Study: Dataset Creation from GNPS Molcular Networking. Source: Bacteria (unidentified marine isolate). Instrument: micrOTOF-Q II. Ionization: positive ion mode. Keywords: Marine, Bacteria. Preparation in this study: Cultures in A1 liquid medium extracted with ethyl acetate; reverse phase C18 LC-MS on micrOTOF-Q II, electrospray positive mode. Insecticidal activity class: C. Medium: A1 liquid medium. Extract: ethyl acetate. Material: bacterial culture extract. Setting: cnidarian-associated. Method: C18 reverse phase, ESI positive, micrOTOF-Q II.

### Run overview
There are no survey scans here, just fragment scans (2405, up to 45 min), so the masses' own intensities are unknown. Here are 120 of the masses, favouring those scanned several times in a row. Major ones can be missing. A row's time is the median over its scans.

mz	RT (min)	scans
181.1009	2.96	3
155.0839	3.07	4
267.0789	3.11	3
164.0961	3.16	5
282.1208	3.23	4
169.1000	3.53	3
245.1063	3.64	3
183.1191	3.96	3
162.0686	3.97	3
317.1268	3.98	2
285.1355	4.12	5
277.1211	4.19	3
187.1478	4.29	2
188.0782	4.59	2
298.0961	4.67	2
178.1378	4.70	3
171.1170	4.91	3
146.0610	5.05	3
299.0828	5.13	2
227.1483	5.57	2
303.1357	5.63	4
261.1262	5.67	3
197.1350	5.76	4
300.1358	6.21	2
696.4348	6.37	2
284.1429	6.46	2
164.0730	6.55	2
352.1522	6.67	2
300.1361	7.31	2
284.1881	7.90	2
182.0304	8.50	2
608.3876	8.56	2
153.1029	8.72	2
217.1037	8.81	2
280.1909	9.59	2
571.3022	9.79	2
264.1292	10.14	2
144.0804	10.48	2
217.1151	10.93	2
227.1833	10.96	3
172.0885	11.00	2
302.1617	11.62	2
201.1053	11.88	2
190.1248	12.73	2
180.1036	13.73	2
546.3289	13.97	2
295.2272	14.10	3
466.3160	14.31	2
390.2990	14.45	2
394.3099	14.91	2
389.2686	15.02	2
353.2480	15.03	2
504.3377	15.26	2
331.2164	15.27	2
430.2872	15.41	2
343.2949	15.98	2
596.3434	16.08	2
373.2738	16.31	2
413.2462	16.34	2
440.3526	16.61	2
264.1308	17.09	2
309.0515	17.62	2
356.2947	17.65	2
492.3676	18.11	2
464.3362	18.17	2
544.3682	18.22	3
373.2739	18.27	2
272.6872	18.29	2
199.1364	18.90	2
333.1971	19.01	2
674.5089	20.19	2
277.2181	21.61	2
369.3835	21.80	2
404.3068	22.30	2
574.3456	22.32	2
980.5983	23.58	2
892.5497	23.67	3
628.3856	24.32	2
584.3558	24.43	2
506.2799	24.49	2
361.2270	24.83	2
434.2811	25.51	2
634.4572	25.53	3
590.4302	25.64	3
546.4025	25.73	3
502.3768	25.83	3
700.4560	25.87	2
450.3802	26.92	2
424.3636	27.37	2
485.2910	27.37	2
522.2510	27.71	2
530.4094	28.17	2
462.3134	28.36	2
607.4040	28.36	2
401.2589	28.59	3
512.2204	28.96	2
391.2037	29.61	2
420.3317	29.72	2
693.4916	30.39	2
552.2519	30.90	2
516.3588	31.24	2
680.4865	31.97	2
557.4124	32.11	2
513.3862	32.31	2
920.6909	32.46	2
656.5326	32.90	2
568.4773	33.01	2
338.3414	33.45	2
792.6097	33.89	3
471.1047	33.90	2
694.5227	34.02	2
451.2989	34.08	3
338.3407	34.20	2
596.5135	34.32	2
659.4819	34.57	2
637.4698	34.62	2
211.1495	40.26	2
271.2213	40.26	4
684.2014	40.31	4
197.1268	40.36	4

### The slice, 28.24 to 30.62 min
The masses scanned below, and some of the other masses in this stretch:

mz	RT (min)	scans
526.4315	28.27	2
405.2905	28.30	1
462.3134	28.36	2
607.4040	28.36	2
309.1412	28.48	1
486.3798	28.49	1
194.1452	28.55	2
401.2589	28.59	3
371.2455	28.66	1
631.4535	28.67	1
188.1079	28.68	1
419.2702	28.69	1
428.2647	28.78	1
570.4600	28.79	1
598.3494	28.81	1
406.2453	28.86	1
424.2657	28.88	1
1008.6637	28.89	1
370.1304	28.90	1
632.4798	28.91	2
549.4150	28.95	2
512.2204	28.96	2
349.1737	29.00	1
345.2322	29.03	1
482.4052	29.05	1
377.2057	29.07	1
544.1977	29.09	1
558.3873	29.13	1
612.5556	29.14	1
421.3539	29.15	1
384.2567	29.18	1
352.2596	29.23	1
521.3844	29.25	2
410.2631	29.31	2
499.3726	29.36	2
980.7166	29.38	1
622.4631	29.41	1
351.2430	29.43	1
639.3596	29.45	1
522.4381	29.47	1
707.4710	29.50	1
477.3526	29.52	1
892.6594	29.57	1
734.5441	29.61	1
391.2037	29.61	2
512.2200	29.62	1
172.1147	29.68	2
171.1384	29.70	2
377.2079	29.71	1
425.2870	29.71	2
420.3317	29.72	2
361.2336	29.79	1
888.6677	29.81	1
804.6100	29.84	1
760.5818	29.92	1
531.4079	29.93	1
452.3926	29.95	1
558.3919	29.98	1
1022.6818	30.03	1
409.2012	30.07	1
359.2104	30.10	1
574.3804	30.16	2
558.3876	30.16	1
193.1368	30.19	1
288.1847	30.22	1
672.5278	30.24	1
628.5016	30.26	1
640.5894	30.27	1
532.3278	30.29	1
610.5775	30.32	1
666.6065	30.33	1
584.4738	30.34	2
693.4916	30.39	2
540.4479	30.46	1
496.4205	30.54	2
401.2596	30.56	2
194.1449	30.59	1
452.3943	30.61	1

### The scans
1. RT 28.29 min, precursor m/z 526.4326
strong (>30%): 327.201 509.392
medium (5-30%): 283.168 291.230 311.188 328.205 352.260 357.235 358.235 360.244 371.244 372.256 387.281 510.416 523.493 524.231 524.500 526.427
The ion is C27H60NO8+. A better scan would help confirm this.

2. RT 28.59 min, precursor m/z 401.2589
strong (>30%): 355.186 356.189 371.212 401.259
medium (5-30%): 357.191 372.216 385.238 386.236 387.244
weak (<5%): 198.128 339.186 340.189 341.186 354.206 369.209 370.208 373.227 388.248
Ion formula probably C27H33N2O+.

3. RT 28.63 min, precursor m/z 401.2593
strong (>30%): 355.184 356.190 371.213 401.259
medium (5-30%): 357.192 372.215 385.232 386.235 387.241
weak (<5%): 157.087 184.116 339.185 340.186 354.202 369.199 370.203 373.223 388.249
Peaks explained: 387.241 C26H31N2O+, 373.223 C25H29N2O+, 371.213 C25H27N2O+. Ion formula probably C27H33N2O+.

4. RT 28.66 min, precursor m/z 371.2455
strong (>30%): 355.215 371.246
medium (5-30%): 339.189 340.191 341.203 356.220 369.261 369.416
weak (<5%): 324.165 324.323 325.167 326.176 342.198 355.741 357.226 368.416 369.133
Assigned ions: 355.215 C25H27N2+, 341.203 C24H25N2+. The ion is C26H31N2+.

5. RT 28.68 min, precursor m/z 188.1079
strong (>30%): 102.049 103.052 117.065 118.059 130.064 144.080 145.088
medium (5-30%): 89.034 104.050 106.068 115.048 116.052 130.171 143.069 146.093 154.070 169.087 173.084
Peaks explained: 144.080 C10H10N+, 130.064 C9H8N+. Ion C12H14NO+, likely [M+H]+ of C12H13NO; structure open.

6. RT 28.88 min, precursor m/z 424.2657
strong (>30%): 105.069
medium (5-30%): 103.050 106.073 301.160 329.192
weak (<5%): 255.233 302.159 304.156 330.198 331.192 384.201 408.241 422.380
The ion is C30H34NO+.
Candidates for C30H30O [M+NH4]+, with the chance of each: 2,4,5-tris(1-phenylethyl)phenol, CC(c1ccccc1)c1cc(C(C)c2ccccc2)c(C(C)c2ccccc2)cc1O 23%; 2,3,6-tris(1-phenylethyl)phenol, CC(c1ccccc1)c1ccc(C(C)c2ccccc2)c(C(C)c2ccccc2)c1O 14%; 2,4,6-tris(1-phenylethyl)phenol, CC(c1ccccc1)c1cc(C(C)c2ccccc2)c(O)c(C(C)c2ccccc2)c1 8%; 2,3,5-tris(1-phenylethyl)phenol, CC(c1ccccc1)c1cc(O)c(C(C)c2ccccc2)c(C(C)c2ccccc2)c1 5%; 3,4,5-tris(1-phenylethyl)phenol, CC(c1ccccc1)c1cc(O)cc(C(C)c2ccccc2)c1C(C)c1ccccc1 4%; other 46%

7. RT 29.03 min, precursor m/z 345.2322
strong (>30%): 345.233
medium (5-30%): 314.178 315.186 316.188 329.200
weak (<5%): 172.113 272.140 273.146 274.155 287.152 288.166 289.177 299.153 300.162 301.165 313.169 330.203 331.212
Ion formula probably C24H29N2+.
Candidates for C24H28N2 [M+H]+, with the chance of each: CC1=CC(C)(C)Nc2ccc(-c3ccc4c(c3)C(C)=CC(C)(C)N4)cc21 9%; 2-tert-butyl-6-[3-(6-tert-butyl-2-pyridinyl)phenyl]pyridine, CC(C)(C)c1cccc(-c2cccc(-c3cccc(C(C)(C)C)n3)c2)n1 4%; other 87%

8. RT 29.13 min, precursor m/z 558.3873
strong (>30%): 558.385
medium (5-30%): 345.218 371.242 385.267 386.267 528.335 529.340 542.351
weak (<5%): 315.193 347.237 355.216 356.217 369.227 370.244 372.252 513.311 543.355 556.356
Ion formula probably C39H48N3+.

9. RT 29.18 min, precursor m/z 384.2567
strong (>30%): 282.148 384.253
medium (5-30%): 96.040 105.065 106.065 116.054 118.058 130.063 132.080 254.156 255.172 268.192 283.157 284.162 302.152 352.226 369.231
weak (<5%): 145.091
Losses from the precursor: CH4O to 352.226. Ion formula probably C24H34NO3+.
Candidates for C24H33NO3 [M+H]+, with the chance of each: Denaverine, CCC(CC)COC(C(=O)OCCN(C)C)(c1ccccc1)c1ccccc1 47%; other 53%

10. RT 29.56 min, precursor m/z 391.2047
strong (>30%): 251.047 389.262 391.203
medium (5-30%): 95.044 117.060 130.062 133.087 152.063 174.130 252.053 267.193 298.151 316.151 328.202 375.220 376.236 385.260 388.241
Ion formula probably C22H32O4P+. A better scan would help confirm this.

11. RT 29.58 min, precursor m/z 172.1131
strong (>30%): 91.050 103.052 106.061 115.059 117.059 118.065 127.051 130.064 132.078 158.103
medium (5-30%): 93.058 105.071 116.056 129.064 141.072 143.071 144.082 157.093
Losses from the precursor: C2H4 to 144.082, C3H6 to 130.064. Fragments: 144.082 C10H10N+, 130.064 C9H8N+, 118.065 C8H8N+, 105.071 C8H9+. Ion C12H14N+, likely [M+H]+ of C12H13N; structure open. Much of the strong signal is not assigned to this ion.

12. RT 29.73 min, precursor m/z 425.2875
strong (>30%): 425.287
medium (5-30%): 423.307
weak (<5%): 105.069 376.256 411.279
The ion is C22H42NaO6+. This ion alone may not settle the call.

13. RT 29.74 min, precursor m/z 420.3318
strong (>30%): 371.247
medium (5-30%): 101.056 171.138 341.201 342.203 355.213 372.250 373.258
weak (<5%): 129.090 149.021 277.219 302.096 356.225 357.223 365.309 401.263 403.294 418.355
The ion is C22H46NO6+. A better scan would help confirm this. Much of the strong signal is not assigned to this ion.

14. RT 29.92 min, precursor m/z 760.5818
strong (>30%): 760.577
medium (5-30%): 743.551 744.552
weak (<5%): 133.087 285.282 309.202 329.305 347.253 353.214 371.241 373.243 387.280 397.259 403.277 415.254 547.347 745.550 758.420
Losses from the precursor: NH3 to 743.551. Ion formula probably C38H82NO13+. A better scan would help confirm this.

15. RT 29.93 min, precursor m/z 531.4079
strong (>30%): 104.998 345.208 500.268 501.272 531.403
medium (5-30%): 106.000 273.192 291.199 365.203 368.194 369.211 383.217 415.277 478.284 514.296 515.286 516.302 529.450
Ion formula probably C33H55O5+. A better scan would help confirm this. Much of the strong signal is not assigned to this ion.

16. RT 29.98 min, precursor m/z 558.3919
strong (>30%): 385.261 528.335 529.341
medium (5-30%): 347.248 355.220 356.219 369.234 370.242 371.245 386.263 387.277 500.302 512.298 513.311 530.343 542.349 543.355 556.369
Fragments: 528.335 C37H42N3+, 385.261 C27H33N2+, 371.245 C26H31N2+. Ion formula probably C39H48N3+.

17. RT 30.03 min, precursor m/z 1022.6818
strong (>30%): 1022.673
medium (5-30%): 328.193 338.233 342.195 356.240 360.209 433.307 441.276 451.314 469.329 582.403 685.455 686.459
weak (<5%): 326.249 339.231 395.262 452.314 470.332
Ion C52H92N7O13+, likely [M+H]+ of C52H91N7O13; structure open. Likely class: Peptidomimetics.
Candidates for C52H91N7O13 [M+H]+, with the chance of each: CCC(C)C1NC(=O)C(CC(C)C)NC(=O)C(CC(=O)O)NC(=O)C(C(C)C)NC(=O)C(CC(C)C)NC(=O)C(CC(C)C)NC(=O)C(CCC(=O)O)NC(=O)CC(CCCCCCCCC(C)C)OC1=O 9%; Surfactin B, CC(C)CCCCCCCCC1CC(=O)NC(CCC(=O)O)C(=O)NC(CC(C)C)C(=O)NC(CC(C)C)C(=O)NC(C(C)C)C(=O)NC(CC(=O)O)C(=O)NC(CC(C)C)C(=O)NC(CC(C)C)C(=O)O1 7%; Surfactin, CCCCCCCCCCCC1CC(=O)NC(CCC(=O)O)C(=O)NC(CC(C)C)C(=O)NC(CC(C)C)C(=O)NC(C(C)C)C(=O)NC(CC(=O)O)C(=O)NC(CC(C)C)C(=O)NC(CC(C)C)C(=O)O1 3%; other 81%

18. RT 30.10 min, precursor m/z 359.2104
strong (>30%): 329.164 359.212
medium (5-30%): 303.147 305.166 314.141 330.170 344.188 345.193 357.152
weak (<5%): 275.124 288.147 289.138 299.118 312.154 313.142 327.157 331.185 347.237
Losses from the precursor: C4H8 to 303.147. Ion formula probably C24H27N2O+.

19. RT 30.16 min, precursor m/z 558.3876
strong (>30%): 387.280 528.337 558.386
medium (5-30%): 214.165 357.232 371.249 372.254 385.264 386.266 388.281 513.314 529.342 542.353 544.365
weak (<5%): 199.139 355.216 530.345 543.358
Ion formula probably C39H48N3+.

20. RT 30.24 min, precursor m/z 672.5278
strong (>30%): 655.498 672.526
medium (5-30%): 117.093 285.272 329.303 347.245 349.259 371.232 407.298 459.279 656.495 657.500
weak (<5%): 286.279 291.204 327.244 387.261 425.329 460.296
Losses from the precursor: NH3 to 655.498. Ion formula probably C34H74NO11+. Likely class: Organooxygen compounds. A better scan would help confirm this.

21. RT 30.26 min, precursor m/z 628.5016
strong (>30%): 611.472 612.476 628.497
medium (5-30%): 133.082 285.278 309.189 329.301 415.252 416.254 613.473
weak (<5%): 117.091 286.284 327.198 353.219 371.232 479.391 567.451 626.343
Losses from the precursor: NH3 to 611.472. [M+NH4]+ of C32H66O10; a weak lead is CCCCCCCCCCCCCCOCCOCCOCCOCCOCCOCCOCCOCCOCCO or something close to it. Likely class: Organooxygen compounds.

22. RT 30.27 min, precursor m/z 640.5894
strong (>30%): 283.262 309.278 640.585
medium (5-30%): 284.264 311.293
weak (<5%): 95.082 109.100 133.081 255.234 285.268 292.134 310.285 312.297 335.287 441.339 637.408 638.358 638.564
Ion formula probably C39H78NO5+.

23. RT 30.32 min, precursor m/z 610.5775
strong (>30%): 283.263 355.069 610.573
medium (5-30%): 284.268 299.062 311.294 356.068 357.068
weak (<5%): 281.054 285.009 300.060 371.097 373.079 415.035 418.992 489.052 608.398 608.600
Fragments: 311.294 C20H39O2+, 283.263 C18H35O2+. Ion formula probably C38H76NO4+.

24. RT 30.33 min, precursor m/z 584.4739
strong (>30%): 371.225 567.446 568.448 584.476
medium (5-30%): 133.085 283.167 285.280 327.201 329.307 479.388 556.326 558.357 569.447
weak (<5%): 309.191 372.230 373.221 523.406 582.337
Losses from the precursor: NH3 to 567.446. Assigned ions: 567.446 C30H63O9+, 371.225 C16H35O9+. [M+NH4]+ of C30H62O9; a weak lead is CCCCCCCCCCCCCCOCCOCCOCCOCCOCCOCCOCCOCCO or something close to it. Likely class: Organooxygen compounds.

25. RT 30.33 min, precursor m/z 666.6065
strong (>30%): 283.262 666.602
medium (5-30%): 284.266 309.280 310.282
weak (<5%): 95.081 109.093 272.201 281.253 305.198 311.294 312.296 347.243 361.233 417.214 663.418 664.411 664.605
Ion formula probably C41H80NO5+.

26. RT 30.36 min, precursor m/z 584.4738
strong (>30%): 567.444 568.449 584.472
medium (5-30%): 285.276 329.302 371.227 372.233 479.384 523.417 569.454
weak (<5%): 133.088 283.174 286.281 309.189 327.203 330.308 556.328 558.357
Losses from the precursor: NH3 to 567.444. [M+NH4]+ of C30H62O9; a weak lead is CCCCCCCCCCCCCCOCCOCCOCCOCCOCCOCCOCCOCCO or something close to it. Likely class: Organooxygen compounds.

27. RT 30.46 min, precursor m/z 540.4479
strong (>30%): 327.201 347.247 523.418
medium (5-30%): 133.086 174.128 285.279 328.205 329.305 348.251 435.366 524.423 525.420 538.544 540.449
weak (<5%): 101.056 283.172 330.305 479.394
Losses from the precursor: NH3 to 523.418. [M+NH4]+ of C28H58O8; a weak lead is CCCCCCCCCCCCCCOCCOCCOCCOCCOCCOCCOCCO or something close to it.

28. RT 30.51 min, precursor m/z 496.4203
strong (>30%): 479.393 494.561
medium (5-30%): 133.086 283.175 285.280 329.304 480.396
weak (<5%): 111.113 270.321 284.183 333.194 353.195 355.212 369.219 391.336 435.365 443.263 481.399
Losses from the precursor: NH3 to 479.393. Peaks explained: 479.393 C26H55O7+, 435.365 C24H51O6+, 283.175 C12H27O7+. Ion C26H58NO7+, likely [M+NH4]+ of C26H54O7; structure open.

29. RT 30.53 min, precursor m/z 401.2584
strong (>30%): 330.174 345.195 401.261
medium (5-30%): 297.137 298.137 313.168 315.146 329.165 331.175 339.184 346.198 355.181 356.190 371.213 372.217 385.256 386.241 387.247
Losses from the precursor: C4H8 to 345.195. Assigned ions: 345.195 C23H25N2O+, 329.165 C22H21N2O+. Ion formula probably C27H33N2O+.

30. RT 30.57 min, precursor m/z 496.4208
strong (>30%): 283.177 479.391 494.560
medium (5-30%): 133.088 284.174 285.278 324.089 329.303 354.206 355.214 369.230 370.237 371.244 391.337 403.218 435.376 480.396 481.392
Losses from the precursor: NH3 to 479.391. Ion C26H58NO7+, likely [M+NH4]+ of C26H54O7; structure open.

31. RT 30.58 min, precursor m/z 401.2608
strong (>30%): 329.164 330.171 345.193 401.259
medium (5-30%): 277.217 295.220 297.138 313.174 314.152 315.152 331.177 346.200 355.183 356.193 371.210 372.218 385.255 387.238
Losses from the precursor: C4H8 to 345.193. Ion formula probably C27H33N2O+.

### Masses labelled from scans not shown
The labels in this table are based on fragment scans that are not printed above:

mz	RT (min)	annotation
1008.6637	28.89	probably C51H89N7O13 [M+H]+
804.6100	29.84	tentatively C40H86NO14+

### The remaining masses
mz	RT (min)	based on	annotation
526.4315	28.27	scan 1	probably C27H60NO8+, in a PEG-type series, so probably a contaminant
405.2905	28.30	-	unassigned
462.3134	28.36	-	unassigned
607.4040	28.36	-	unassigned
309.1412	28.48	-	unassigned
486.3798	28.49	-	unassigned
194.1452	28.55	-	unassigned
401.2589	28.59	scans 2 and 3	tentatively C27H33N2O+
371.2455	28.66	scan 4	C26H31N2+
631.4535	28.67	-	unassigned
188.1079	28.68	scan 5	probably C12H13NO [M+H]+
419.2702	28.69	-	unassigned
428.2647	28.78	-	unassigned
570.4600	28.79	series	probably an ethoxylated polymer, one of a series 44.026 Da apart in neutral mass
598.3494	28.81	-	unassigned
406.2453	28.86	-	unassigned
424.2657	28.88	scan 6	C30H34NO+
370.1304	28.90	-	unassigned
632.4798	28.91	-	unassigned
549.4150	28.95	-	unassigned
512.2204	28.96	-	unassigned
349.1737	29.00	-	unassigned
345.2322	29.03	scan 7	tentatively C24H29N2+
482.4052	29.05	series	probably an ethoxylated polymer, one of a series 44.026 Da apart in neutral mass
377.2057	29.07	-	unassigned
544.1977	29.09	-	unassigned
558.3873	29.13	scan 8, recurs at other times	tentatively C39H48N3+ (perhaps background, or a peak's tail)
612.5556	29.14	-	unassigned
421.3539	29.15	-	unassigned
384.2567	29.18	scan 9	tentatively C24H34NO3+
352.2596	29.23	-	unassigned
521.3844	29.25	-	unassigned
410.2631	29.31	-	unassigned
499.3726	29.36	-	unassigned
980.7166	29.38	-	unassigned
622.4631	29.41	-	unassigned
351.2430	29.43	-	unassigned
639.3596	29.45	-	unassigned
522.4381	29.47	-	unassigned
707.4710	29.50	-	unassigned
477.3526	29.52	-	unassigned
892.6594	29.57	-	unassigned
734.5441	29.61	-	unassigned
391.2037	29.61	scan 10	tentatively C22H32O4P+
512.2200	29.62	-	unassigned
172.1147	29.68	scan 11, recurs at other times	probably C12H13N [M+H]+ (the spectrum may be mixed) (perhaps background, or a peak's tail)
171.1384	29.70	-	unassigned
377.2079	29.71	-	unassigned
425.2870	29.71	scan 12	probably C22H42NaO6+
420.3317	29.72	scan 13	probably C22H46NO6+ (the spectrum may be mixed)
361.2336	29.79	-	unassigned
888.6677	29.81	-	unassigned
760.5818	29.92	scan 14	tentatively C38H82NO13+
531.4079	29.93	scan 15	tentatively C33H55O5+ (the spectrum may be mixed)
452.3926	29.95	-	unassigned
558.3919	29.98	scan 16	tentatively C39H48N3+
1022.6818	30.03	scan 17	probably C52H91N7O13 [M+H]+
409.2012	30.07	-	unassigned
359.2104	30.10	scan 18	tentatively C24H27N2O+
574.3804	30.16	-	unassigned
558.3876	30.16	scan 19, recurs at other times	tentatively C39H48N3+ (perhaps background, or a peak's tail)
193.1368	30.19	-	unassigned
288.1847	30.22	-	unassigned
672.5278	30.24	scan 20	tentatively C34H74NO11+
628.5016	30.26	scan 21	tentatively CCCCCCCCCCCCCCOCCOCCOCCOCCOCCOCCOCCOCCOCCO or an isomer, C32H66O10 [M+NH4]+, usually a lab contaminant
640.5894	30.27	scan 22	tentatively C39H78NO5+
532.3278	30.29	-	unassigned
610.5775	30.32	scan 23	tentatively C38H76NO4+
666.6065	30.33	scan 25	tentatively C41H80NO5+
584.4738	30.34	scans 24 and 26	tentatively CCCCCCCCCCCCCCOCCOCCOCCOCCOCCOCCOCCOCCO or an isomer, C30H62O9 [M+NH4]+, usually a lab contaminant
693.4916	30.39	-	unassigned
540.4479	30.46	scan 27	tentatively CCCCCCCCCCCCCCOCCOCCOCCOCCOCCOCCOCCO or an isomer, C28H58O8 [M+NH4]+, usually a lab contaminant
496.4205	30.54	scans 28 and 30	probably C26H54O7 [M+NH4]+
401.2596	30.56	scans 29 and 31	tentatively C27H33N2O+
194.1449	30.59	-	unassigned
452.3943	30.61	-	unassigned